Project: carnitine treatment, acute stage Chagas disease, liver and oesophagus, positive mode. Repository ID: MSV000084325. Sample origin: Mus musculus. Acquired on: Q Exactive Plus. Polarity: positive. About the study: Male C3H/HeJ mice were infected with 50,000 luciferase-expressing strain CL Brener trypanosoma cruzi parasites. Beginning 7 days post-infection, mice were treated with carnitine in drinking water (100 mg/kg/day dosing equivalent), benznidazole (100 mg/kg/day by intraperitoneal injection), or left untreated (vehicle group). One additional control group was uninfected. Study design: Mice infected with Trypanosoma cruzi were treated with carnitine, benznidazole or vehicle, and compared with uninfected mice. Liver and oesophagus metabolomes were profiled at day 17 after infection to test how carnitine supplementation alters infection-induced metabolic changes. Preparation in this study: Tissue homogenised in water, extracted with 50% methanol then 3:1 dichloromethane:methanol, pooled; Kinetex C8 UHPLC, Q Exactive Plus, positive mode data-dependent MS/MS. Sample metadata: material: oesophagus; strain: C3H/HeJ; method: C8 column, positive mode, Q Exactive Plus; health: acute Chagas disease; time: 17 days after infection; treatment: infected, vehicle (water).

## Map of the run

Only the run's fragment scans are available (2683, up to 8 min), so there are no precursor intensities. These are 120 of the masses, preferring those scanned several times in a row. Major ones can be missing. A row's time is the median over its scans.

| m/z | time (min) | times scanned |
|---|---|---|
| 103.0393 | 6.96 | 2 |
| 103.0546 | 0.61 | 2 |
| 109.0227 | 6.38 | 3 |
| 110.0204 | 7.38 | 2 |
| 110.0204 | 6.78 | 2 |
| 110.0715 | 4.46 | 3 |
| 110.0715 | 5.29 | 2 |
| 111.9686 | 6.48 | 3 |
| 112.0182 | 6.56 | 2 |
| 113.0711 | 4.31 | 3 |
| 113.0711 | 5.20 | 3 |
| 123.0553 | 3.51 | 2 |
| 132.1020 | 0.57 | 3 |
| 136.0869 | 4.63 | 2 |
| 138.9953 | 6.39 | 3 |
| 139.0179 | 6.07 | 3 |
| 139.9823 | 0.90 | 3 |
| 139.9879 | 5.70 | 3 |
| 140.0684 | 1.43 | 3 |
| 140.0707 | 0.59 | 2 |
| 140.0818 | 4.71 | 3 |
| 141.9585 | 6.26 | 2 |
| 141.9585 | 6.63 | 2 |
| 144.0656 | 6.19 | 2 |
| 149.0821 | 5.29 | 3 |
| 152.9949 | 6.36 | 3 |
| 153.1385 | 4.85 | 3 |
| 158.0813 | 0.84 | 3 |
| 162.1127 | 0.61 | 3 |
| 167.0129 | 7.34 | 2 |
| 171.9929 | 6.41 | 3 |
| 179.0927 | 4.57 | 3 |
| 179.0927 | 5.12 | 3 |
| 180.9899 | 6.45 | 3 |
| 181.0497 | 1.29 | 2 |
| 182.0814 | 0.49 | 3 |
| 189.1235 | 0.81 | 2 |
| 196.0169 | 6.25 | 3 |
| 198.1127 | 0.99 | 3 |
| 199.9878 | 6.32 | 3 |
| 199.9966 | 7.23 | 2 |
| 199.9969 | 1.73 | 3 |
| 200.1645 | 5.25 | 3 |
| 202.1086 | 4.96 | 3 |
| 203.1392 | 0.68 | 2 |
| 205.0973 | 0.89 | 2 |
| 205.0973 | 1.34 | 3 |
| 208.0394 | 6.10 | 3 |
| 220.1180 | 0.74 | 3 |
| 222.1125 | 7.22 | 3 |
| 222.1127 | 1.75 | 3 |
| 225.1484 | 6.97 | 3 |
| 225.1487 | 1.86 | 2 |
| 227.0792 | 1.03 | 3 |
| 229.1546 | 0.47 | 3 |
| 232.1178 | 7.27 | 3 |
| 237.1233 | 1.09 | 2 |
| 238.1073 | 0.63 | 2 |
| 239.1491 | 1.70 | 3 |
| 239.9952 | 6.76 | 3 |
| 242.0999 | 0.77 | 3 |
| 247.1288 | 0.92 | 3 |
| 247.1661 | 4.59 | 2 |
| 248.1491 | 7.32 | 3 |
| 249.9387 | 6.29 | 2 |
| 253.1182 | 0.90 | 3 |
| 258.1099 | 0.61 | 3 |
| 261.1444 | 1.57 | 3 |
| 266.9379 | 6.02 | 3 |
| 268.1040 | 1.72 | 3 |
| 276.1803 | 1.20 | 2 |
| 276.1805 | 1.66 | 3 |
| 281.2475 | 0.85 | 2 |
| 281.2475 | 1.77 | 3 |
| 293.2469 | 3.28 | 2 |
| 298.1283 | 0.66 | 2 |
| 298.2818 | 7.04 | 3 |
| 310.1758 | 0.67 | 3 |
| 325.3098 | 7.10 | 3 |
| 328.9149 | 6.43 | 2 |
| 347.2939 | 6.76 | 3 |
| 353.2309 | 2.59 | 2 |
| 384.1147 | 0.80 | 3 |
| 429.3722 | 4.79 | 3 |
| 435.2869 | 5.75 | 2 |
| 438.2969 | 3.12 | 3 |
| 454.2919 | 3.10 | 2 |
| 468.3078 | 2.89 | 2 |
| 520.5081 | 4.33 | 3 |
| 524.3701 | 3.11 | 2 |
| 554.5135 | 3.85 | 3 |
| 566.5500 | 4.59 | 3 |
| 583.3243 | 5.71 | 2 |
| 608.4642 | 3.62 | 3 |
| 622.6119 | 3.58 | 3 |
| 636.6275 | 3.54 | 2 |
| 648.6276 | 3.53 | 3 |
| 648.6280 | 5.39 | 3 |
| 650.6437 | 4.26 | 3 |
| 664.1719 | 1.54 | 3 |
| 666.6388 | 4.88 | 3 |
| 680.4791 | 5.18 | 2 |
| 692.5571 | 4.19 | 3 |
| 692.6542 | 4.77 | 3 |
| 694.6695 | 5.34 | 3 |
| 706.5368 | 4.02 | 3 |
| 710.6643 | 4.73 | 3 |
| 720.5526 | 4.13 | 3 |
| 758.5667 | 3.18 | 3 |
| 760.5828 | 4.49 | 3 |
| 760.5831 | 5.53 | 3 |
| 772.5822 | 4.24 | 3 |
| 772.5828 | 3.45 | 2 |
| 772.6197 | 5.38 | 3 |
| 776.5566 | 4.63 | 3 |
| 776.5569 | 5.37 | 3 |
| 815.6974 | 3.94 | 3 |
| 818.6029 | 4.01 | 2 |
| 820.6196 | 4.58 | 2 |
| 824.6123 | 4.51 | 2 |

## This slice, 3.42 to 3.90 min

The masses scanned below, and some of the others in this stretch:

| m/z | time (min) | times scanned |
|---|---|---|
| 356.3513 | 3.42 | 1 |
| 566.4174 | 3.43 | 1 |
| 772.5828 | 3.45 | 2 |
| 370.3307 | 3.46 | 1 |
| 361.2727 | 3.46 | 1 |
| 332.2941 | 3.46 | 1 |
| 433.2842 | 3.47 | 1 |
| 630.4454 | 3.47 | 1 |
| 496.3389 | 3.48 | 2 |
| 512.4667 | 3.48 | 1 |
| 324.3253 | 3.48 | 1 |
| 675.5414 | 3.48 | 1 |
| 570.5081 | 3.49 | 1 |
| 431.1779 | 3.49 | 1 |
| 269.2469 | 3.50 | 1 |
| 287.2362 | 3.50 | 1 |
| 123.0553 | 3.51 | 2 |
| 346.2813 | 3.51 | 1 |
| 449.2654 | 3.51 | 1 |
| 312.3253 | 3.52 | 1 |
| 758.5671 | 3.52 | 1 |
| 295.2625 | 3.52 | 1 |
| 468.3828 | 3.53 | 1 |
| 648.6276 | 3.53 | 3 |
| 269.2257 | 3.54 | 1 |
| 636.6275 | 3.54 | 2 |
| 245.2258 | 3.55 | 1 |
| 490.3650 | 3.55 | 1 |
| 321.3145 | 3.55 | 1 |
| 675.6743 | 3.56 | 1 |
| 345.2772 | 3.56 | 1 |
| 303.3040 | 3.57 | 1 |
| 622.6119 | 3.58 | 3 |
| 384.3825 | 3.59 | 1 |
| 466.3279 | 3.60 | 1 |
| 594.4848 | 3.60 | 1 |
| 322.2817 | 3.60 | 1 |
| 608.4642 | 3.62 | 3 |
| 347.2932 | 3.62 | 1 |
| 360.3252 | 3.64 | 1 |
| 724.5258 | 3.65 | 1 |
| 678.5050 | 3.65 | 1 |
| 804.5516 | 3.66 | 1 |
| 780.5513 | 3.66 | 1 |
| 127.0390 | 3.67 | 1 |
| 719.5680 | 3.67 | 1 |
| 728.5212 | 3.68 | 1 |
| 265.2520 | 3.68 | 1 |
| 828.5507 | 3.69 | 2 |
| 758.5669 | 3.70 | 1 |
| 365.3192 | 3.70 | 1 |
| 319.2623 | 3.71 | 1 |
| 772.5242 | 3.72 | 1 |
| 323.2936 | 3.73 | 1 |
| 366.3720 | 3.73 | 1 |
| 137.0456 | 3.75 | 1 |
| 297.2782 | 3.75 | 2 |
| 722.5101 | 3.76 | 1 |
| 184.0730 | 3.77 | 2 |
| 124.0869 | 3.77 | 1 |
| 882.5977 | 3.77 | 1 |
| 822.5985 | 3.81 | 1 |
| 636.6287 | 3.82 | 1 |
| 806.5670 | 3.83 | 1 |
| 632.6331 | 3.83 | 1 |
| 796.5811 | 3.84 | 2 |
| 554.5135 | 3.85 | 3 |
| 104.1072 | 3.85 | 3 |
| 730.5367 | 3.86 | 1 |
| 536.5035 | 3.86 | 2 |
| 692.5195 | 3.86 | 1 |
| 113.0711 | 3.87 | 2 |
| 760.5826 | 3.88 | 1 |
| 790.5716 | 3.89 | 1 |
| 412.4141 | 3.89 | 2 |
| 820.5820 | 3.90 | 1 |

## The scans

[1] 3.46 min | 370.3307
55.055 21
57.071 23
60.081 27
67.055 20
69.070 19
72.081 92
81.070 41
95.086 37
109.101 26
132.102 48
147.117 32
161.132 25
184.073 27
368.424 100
The ion is C22H44NO3+.
Annotated peaks:
  55.055 C4H7+
  57.071 C4H9+
  60.081 C3H10N+
  67.055 C5H7+
  69.070 C5H9+
  72.081 C4H10N+
  81.070 C6H9+
  95.086 C7H11+
  109.101 C8H13+
  132.102 C6H14NO2+
  147.117 C11H15+
  161.132 C12H17+

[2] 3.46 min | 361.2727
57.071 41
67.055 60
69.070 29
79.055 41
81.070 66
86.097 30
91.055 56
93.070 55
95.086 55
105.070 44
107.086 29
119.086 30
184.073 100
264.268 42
Low-mass fragments fit 119.086 C9H11+, 107.086 C8H11+, 105.070 C8H9+, 95.086 C7H11+, 93.070 C7H9+, 91.055 C7H7+, 86.097 C5H12N+, 81.070 C6H9+, 79.055 C6H7+, 69.070 C5H9+, 67.055 C5H7+, 57.071 C4H9+. Commonly read as 91.055 (benzyl or tropylium), though other structures fit. No confident formula. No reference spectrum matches.

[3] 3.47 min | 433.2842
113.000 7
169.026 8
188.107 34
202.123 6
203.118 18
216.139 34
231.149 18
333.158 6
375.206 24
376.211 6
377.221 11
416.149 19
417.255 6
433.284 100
[M+H]+ of C28H36N2O2, probably CCOc1ccc2c(c1)C(C)=CC(C)(C)N2c1cc(OCC)cc2c1NC(C)(C)C=C2C. Class: Quinolines and derivatives.
Annotated peaks:
  188.107 C12H14NO+
  202.123 C13H16NO+
  203.118 C12H15N2O+
  216.139 C14H18NO+
  231.149 C14H19N2O+
  375.206 C24H27N2O2+ (loss of C4H10)
  377.221 C24H29N2O2+ (loss of C4H8)
  417.255 C27H33N2O2+ (loss of CH4)
  433.284 C28H37N2O2+ (precursor)
Candidates for C28H36N2O2 [M+H]+, with the chance of each:
  CCOc1ccc2c(c1)C(C)=CC(C)(C)N2c1cc(OCC)cc2c1NC(C)(C)C=C2C 77%
  something else 23%

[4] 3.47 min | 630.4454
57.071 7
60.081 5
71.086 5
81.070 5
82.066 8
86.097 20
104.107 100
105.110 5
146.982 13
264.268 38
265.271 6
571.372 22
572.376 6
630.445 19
A weak lead: LPC 24:0, C32H66NO7P, [M+Na]+.
Annotated peaks:
  57.071 C4H9+
  60.081 C3H10N+
  71.086 C5H11+
  81.070 C6H9+
  82.066 C5H8N+
  86.097 C5H12N+
  104.107 C5H14NO+
  146.982 C2H5NaO4P+
  571.372 C29H57NaO7P+ (loss of C3H9N)
  630.445 C32H66NNaO7P+ (precursor)

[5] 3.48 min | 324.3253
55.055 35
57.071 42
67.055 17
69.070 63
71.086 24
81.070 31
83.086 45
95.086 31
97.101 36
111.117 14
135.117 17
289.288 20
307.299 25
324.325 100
Probably FA 21:1 amide, C21H41NO, as [M+H]+.
Annotated peaks:
  55.055 C4H7+
  57.071 C4H9+
  67.055 C5H7+
  69.070 C5H9+
  71.086 C5H11+
  81.070 C6H9+
  83.086 C6H11+
  95.086 C7H11+
  97.101 C7H13+
  111.117 C8H15+
  135.117 C10H15+
  289.288 C21H37+ (loss of H2O + NH3)
  307.299 C21H39O+ (loss of NH3)
  324.325 C21H42NO+ (precursor)

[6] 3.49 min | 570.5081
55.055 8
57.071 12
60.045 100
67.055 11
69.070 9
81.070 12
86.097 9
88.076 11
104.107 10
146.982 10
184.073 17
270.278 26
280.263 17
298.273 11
Probably Cer 34:1;O4, C34H67NO5, as [M+H]+.
Annotated peaks:
  55.055 C4H7+
  57.071 C4H9+
  60.045 C2H6NO+
  67.055 C5H7+
  69.070 C5H9+
  81.070 C6H9+
  86.097 C5H12N+
  88.076 C4H10NO+
  104.107 C5H14NO+
  270.278 C17H36NO+
  280.263 C18H34NO+
  298.273 C18H36NO2+

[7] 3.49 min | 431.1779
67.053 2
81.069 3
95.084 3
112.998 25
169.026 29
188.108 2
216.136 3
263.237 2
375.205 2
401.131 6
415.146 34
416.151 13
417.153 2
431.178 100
Ranked ion formulas (unconfirmed): C20H28N2NaO7+, score 0.08. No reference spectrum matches.

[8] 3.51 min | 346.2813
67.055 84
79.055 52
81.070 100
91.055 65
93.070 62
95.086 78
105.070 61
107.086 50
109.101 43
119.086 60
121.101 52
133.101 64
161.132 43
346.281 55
Best ion formula, uncertain: C23H37O2+. The selected precursor is its M+1 isotope peak.

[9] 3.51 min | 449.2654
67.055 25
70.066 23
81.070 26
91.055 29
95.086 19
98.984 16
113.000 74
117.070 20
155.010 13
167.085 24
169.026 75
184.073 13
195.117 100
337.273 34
Low-mass fragments fit 117.070 C9H9+, 95.086 C7H11+, 91.055 C7H7+, 81.070 C6H9+, 70.066 C4H8N+, 67.055 C5H7+. Commonly read as 91.055 (benzyl or tropylium), 70.066 (proline immonium), though other structures fit. No confident formula. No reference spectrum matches.

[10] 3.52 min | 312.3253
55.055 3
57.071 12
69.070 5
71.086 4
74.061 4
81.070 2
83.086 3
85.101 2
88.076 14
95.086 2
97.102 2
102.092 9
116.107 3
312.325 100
Tentatively Icosanamide, CCCCCCCCCCCCCCCCCCCC(N)=O or a related isomer (C20H41NO, [M+H]+).
Annotated peaks:
  55.055 C4H7+
  57.071 C4H9+
  69.070 C5H9+
  71.086 C5H11+
  74.061 C3H8NO+
  81.070 C6H9+
  83.086 C6H11+
  85.101 C6H13+
  88.076 C4H10NO+
  95.086 C7H11+
  97.102 C7H13+
  102.092 C5H12NO+
  116.107 C6H14NO+
  312.325 C20H42NO+ (precursor)
Candidates for C20H41NO [M+H]+, with the chance of each:
  Icosanamide, CCCCCCCCCCCCCCCCCCCC(N)=O 35%
  something else 65%

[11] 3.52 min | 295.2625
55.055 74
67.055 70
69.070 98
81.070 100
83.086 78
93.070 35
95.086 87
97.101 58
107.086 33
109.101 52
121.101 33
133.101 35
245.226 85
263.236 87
A weak lead: FA 18:1;O methyl ester, C19H36O3, [M+H-H2O]+.
Annotated peaks:
  55.055 C4H7+
  67.055 C5H7+
  69.070 C5H9+
  81.070 C6H9+
  83.086 C6H11+
  93.070 C7H9+
  95.086 C7H11+
  97.101 C7H13+
  107.086 C8H11+
  109.101 C8H13+
  121.101 C9H13+
  133.101 C10H13+
  245.226 C18H29+
  263.236 C18H31O+ (loss of CH4O)

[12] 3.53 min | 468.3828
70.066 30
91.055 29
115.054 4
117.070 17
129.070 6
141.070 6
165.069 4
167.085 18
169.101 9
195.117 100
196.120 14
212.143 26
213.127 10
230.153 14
Best ion formula, uncertain: C31H50NO2+.
Annotated peaks:
  70.066 C4H8N+
  91.055 C7H7+
  115.054 C9H7+
  117.070 C9H9+
  129.070 C10H9+
  141.070 C11H9+
  165.069 C13H9+
  167.085 C13H11+
  169.101 C13H13+
  195.117 C15H15+
  212.143 C15H18N+
  213.127 C15H17O+
  230.153 C15H20NO+

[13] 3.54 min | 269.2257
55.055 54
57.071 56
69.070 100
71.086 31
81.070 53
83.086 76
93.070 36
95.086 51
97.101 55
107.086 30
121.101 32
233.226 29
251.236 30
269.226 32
Best ion formula, uncertain: C20H29+.
Annotated peaks:
  55.055 C4H7+
  57.071 C4H9+
  69.070 C5H9+
  71.086 C5H11+
  81.070 C6H9+
  83.086 C6H11+
  93.070 C7H9+
  95.086 C7H11+
  97.101 C7H13+
  107.086 C8H11+
  121.101 C9H13+
  269.226 C20H29+ (precursor)

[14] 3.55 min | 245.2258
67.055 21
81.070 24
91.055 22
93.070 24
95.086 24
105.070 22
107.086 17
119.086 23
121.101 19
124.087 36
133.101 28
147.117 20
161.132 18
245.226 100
Low-mass fragments fit 161.132 C12H17+, 147.117 C11H15+, 133.101 C10H13+, 121.101 C9H13+, 119.086 C9H11+, 107.086 C8H11+, 105.070 C8H9+, 95.086 C7H11+, 93.070 C7H9+, 91.055 C7H7+, 81.070 C6H9+, 67.055 C5H7+. Commonly read as 91.055 (benzyl or tropylium), though other structures fit. No confident formula. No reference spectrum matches.

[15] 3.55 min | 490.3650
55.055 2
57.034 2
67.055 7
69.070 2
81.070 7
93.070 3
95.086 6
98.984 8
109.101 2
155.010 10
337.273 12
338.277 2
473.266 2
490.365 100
Best ion formula, uncertain: C31H49NNaO2+. Another ion of the same compound would help confirm this.
Annotated peaks:
  55.055 C4H7+
  57.034 C3H5O+
  67.055 C5H7+
  69.070 C5H9+
  81.070 C6H9+
  93.070 C7H9+
  95.086 C7H11+
  109.101 C8H13+
  490.365 C31H49NNaO2+ (precursor)

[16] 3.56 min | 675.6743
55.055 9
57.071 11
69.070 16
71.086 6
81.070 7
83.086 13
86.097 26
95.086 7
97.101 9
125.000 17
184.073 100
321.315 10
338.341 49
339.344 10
Low-mass fragments fit 97.101 C7H13+, 95.086 C7H11+, 86.097 C5H12N+, 83.086 C6H11+, 81.070 C6H9+, 71.086 C5H11+, 69.070 C5H9+, 57.071 C4H9+, 55.055 C4H7+. No confident formula. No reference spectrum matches.

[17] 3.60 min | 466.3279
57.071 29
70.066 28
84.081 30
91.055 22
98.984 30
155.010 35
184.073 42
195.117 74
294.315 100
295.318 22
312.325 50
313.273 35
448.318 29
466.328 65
A weak lead: LPE O-18:1, C23H48NO6P, [M+H]+.
Annotated peaks:
  57.071 C4H9+
  70.066 C4H8N+
  84.081 C5H10N+
  91.055 C7H7+
  98.984 H4O4P+
  155.010 C3H8O5P+
  184.073 C5H15NO4P+
  195.117 C15H15+
  294.315 C20H40N+
  312.325 C20H42NO+
  313.273 C19H37O3+
  448.318 C23H47NO5P+ (loss of H2O)
  466.328 C23H49NO6P+ (precursor)

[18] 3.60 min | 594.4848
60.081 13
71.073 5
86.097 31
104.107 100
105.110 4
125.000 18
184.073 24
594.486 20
Probably LPC O-24:0, C32H68NO6P, as [M+H]+.
Annotated peaks:
  60.081 C3H10N+
  86.097 C5H12N+
  104.107 C5H14NO+
  125.000 C2H6O4P+
  184.073 C5H15NO4P+
  594.486 C32H69NO6P+ (precursor)

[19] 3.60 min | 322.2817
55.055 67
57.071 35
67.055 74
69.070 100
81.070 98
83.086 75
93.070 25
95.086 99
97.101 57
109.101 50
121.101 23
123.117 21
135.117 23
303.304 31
Best ion formula, uncertain: C21H37O2+. The selected precursor is its M+1 isotope peak.

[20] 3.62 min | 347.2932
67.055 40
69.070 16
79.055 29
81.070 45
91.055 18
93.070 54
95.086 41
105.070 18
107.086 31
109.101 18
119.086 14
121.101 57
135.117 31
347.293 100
Probably FA 23:4, C23H38O2, as [M+H]+.
Annotated peaks:
  67.055 C5H7+
  69.070 C5H9+
  79.055 C6H7+
  81.070 C6H9+
  91.055 C7H7+
  93.070 C7H9+
  95.086 C7H11+
  105.070 C8H9+
  107.086 C8H11+
  109.101 C8H13+
  119.086 C9H11+
  121.101 C9H13+
  135.117 C10H15+
  347.293 C23H39O2+ (precursor)

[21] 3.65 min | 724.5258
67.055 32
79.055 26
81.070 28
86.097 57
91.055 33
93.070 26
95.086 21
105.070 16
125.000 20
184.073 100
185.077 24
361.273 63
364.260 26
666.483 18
Best ion formula, uncertain: C39H76NNaO7P+. Another ion of the same compound would help confirm this.
Annotated peaks:
  67.055 C5H7+
  79.055 C6H7+
  81.070 C6H9+
  86.097 C5H12N+
  91.055 C7H7+
  93.070 C7H9+
  95.086 C7H11+
  105.070 C8H9+
  666.483 C36H70NNaO6P+ (loss of C3H6O)

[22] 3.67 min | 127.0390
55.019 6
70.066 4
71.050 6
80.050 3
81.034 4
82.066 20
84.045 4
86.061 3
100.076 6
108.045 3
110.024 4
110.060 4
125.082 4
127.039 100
Losses from the precursor: CH2O2 to 81.034. Low-mass fragments fit 81.034 C5H5O+, 71.050 C4H7O+, 55.019 C3H3O+. No confident formula. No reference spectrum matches.

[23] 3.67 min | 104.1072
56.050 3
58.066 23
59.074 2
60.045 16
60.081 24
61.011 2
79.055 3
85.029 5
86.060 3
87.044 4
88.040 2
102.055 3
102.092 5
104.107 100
Best ion formula, uncertain: C5H14NO+. May be an in-source fragment.
Annotated peaks:
  56.050 C3H6N+
  58.066 C3H8N+ (loss of C2H6O)
  60.045 C2H6NO+ (loss of C3H8)
  60.081 C3H10N+ (loss of C2H4O)
  104.107 C5H14NO+ (precursor)

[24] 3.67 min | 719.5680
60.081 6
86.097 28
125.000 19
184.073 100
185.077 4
Ion C39H80N2O7P+, likely [M+H]+ of C39H79N2O7P; structure open.
Annotated peaks:
  60.081 C3H10N+
  86.097 C5H12N+
  125.000 C2H6O4P+
  184.073 C5H15NO4P+

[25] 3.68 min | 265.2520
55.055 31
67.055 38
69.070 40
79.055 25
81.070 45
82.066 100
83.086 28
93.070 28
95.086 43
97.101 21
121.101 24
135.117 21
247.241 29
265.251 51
The ion is C18H33O+.
Annotated peaks:
  55.055 C4H7+
  67.055 C5H7+
  69.070 C5H9+
  79.055 C6H7+
  81.070 C6H9+
  83.086 C6H11+
  93.070 C7H9+
  95.086 C7H11+
  97.101 C7H13+
  121.101 C9H13+
  135.117 C10H15+
  247.241 C18H31+ (loss of H2O)
  265.251 C18H33O+ (precursor)

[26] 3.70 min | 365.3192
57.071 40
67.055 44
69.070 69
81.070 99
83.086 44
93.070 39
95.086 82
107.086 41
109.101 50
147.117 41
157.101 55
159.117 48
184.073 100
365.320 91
Low-mass fragments fit 159.117 C12H15+, 157.101 C12H13+, 147.117 C11H15+, 109.101 C8H13+, 107.086 C8H11+, 95.086 C7H11+, 93.070 C7H9+, 83.086 C6H11+, 81.070 C6H9+, 69.070 C5H9+, 67.055 C5H7+, 57.071 C4H9+. No confident formula. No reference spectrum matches.

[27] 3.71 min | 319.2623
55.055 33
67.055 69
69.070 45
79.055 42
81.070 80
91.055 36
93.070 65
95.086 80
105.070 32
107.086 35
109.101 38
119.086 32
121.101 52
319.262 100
A weak lead: FA 20:3;O methyl ester, C21H36O3, [M+H-H2O]+.
Annotated peaks:
  55.055 C4H7+
  67.055 C5H7+
  69.070 C5H9+
  79.055 C6H7+
  81.070 C6H9+
  91.055 C7H7+
  93.070 C7H9+
  95.086 C7H11+
  105.070 C8H9+
  107.086 C8H11+
  109.101 C8H13+
  119.086 C9H11+
  121.101 C9H13+
  319.262 C21H35O2+ (precursor)

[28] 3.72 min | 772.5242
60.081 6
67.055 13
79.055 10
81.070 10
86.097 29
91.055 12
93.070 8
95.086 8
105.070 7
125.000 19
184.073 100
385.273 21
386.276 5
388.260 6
Best ion formula, uncertain: C45H75NO7P+. Another ion of the same compound would help confirm this.
Annotated peaks:
  60.081 C3H10N+
  67.055 C5H7+
  79.055 C6H7+
  81.070 C6H9+
  86.097 C5H12N+
  91.055 C7H7+
  93.070 C7H9+
  95.086 C7H11+
  105.070 C8H9+
  125.000 C2H6O4P+
  184.073 C5H15NO4P+
  388.260 C20H39NO4P+

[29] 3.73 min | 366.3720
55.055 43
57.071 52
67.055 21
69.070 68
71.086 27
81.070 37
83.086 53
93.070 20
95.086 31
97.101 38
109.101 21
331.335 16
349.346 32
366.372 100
Ion C24H48NO+, likely [M+H]+ of C24H47NO; structure open. Class: Fatty Acyls.
Annotated peaks:
  55.055 C4H7+
  57.071 C4H9+
  67.055 C5H7+
  69.070 C5H9+
  71.086 C5H11+
  81.070 C6H9+
  83.086 C6H11+
  93.070 C7H9+
  95.086 C7H11+
  97.101 C7H13+
  109.101 C8H13+
  331.335 C24H43+ (loss of H2O + NH3)
  349.346 C24H45O+ (loss of NH3)
  366.372 C24H48NO+ (precursor)

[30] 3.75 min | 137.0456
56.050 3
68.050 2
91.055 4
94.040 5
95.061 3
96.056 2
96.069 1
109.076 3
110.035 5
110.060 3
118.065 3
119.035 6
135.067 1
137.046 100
Ion C5H5N4O+, likely [M+H]+ of C5H4N4O; structure open.

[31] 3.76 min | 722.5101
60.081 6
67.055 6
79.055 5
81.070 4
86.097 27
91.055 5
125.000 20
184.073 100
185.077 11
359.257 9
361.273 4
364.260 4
Best ion formula, uncertain: C41H73NO7P+.
Annotated peaks:
  60.081 C3H10N+
  67.055 C5H7+
  79.055 C6H7+
  81.070 C6H9+
  86.097 C5H12N+
  91.055 C7H7+
  125.000 C2H6O4P+
  184.073 C5H15NO4P+
  359.257 C23H35O3+
  361.273 C23H37O3+
  364.260 C18H39NO4P+

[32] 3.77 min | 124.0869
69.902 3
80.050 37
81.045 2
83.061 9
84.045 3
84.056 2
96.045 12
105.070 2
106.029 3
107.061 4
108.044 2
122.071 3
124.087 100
Ion C6H10N3+, likely [M+H]+ of C6H9N3; structure open.
Annotated peaks:
  80.050 C5H6N+ (loss of CH4N2)
  81.045 C4H5N2+ (loss of C2H5N)
  83.061 C4H7N2+ (loss of C2H3N)
  84.056 C3H6N3+ (loss of C3H4)
  107.061 C6H7N2+ (loss of NH3)
  124.087 C6H10N3+ (precursor)
Candidates for C6H9N3 [M+H]+, with the chance of each:
  2-amino-4,6-dimethylpyrimidine, Cc1cc(C)nc(N)n1 30%
  2,5-dimethylpyrimidin-4-amine, Cc1ncc(C)c(N)n1 6%
  benzene-1,3,5-triamine, Nc1cc(N)cc(N)c1 4%
  something else 60%

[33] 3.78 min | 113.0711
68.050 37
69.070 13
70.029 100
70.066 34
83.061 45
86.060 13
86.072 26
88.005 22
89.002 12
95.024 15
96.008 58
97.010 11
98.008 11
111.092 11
Best ion formula, uncertain: C5H9N2O+.
Annotated peaks:
  68.050 C4H6N+ (loss of CH3NO)
  70.029 C3H4NO+ (loss of C2H5N)
  70.066 C4H8N+ (loss of HNCO)
  83.061 C4H7N2+ (loss of CH2O)
  86.060 C4H8NO+ (loss of HCN)

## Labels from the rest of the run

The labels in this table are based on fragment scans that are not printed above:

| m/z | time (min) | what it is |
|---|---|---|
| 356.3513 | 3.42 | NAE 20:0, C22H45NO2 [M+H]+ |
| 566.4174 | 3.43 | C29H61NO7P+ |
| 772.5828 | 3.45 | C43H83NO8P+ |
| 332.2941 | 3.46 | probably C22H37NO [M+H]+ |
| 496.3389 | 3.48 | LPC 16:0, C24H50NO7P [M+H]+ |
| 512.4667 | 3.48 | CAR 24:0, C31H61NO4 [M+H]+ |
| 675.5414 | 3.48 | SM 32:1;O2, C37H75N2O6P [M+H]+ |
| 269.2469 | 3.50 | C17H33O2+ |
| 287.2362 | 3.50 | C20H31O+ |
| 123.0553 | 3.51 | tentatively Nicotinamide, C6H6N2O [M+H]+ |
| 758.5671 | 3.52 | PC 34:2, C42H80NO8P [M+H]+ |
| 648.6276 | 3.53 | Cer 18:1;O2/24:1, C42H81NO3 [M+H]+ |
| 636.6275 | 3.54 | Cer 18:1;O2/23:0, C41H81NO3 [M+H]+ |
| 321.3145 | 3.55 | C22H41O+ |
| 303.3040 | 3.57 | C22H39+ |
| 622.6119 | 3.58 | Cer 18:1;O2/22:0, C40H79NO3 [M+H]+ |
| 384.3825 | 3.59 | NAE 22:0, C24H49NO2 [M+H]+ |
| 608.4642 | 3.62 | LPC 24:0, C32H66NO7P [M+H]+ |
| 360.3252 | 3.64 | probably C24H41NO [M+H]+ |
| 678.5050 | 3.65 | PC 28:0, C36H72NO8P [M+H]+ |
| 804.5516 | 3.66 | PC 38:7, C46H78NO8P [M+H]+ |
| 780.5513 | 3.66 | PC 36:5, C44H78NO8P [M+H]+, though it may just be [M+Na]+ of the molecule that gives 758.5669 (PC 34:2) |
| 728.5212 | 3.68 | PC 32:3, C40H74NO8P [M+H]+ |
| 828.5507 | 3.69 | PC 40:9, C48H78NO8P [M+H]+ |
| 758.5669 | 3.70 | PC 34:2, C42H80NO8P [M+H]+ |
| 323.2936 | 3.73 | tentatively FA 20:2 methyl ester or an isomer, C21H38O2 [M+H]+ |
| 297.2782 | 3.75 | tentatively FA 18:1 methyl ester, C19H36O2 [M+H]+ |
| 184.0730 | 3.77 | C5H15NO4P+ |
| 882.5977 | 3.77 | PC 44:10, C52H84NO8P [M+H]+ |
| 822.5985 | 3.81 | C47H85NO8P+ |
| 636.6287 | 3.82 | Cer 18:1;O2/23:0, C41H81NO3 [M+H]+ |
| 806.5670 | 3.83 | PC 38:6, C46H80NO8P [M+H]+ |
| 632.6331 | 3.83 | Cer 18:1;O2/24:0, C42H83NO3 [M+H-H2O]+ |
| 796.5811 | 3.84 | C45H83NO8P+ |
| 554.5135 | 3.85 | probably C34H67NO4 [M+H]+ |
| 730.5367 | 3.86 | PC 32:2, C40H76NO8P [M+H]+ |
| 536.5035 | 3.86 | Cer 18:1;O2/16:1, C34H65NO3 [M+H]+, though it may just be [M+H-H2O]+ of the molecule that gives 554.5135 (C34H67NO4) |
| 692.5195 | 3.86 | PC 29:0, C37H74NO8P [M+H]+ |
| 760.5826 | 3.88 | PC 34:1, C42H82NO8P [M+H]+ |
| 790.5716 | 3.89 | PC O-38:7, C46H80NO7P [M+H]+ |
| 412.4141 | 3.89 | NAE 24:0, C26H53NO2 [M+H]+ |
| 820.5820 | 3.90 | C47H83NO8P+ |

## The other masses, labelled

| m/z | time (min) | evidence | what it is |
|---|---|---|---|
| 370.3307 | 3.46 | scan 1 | C22H44NO3+ |
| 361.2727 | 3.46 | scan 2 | unknown |
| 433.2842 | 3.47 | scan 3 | likely CCOc1ccc2c(c1)C(C)=CC(C)(C)N2c1cc(OCC)cc2c1NC(C)(C)C=C2C, C28H36N2O2 [M+H]+, usually a lab contaminant |
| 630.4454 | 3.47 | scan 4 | tentatively LPC 24:0, C32H66NO7P [M+Na]+ |
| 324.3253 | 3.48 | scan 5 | likely FA 21:1 amide, C21H41NO [M+H]+ |
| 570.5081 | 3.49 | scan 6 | likely Cer 34:1;O4, C34H67NO5 [M+H]+ |
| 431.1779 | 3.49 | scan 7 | unknown |
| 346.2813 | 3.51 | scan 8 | perhaps an isotope peak of C23H37O2+ |
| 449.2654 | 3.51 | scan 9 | unknown |
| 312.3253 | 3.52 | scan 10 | tentatively Icosanamide or an isomer, C20H41NO [M+H]+ |
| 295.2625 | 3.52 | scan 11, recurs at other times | tentatively FA 18:1;O methyl ester, C19H36O3 [M+H-H2O]+ (perhaps background, or a peak's tail) |
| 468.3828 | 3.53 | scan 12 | tentatively C31H50NO2+ |
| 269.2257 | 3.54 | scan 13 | tentatively C20H29+ |
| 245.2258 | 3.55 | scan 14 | unknown |
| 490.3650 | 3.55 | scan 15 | tentatively C31H49NNaO2+ |
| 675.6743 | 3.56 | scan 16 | unknown |
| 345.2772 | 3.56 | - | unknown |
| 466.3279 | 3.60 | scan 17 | tentatively LPE O-18:1, C23H48NO6P [M+H]+ |
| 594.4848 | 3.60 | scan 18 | likely LPC O-24:0, C32H68NO6P [M+H]+ |
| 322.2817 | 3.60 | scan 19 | perhaps an isotope peak of C21H37O2+ |
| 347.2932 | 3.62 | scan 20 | likely FA 23:4, C23H38O2 [M+H]+ |
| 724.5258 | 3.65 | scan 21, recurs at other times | tentatively C39H76NNaO7P+ (perhaps background, or a peak's tail) |
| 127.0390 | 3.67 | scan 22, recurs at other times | unknown (perhaps background, or a peak's tail) |
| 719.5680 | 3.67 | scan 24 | probably C39H79N2O7P [M+H]+ |
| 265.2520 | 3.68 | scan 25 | C18H33O+ |
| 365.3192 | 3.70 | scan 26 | unknown |
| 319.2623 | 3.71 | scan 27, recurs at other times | tentatively FA 20:3;O methyl ester, C21H36O3 [M+H-H2O]+ (perhaps background, or a peak's tail) |
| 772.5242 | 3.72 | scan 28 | tentatively C45H75NO7P+ |
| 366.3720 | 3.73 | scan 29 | probably C24H47NO [M+H]+ |
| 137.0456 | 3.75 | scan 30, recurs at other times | probably C5H4N4O [M+H]+ (perhaps background, or a peak's tail) |
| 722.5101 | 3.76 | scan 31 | tentatively C41H73NO7P+ |
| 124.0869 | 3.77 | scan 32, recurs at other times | probably C6H9N3 [M+H]+ (perhaps background, or a peak's tail) |
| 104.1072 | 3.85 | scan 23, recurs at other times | tentatively C5H14NO+ (perhaps background, or a peak's tail) |
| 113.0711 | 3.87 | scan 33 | tentatively C5H9N2O+ |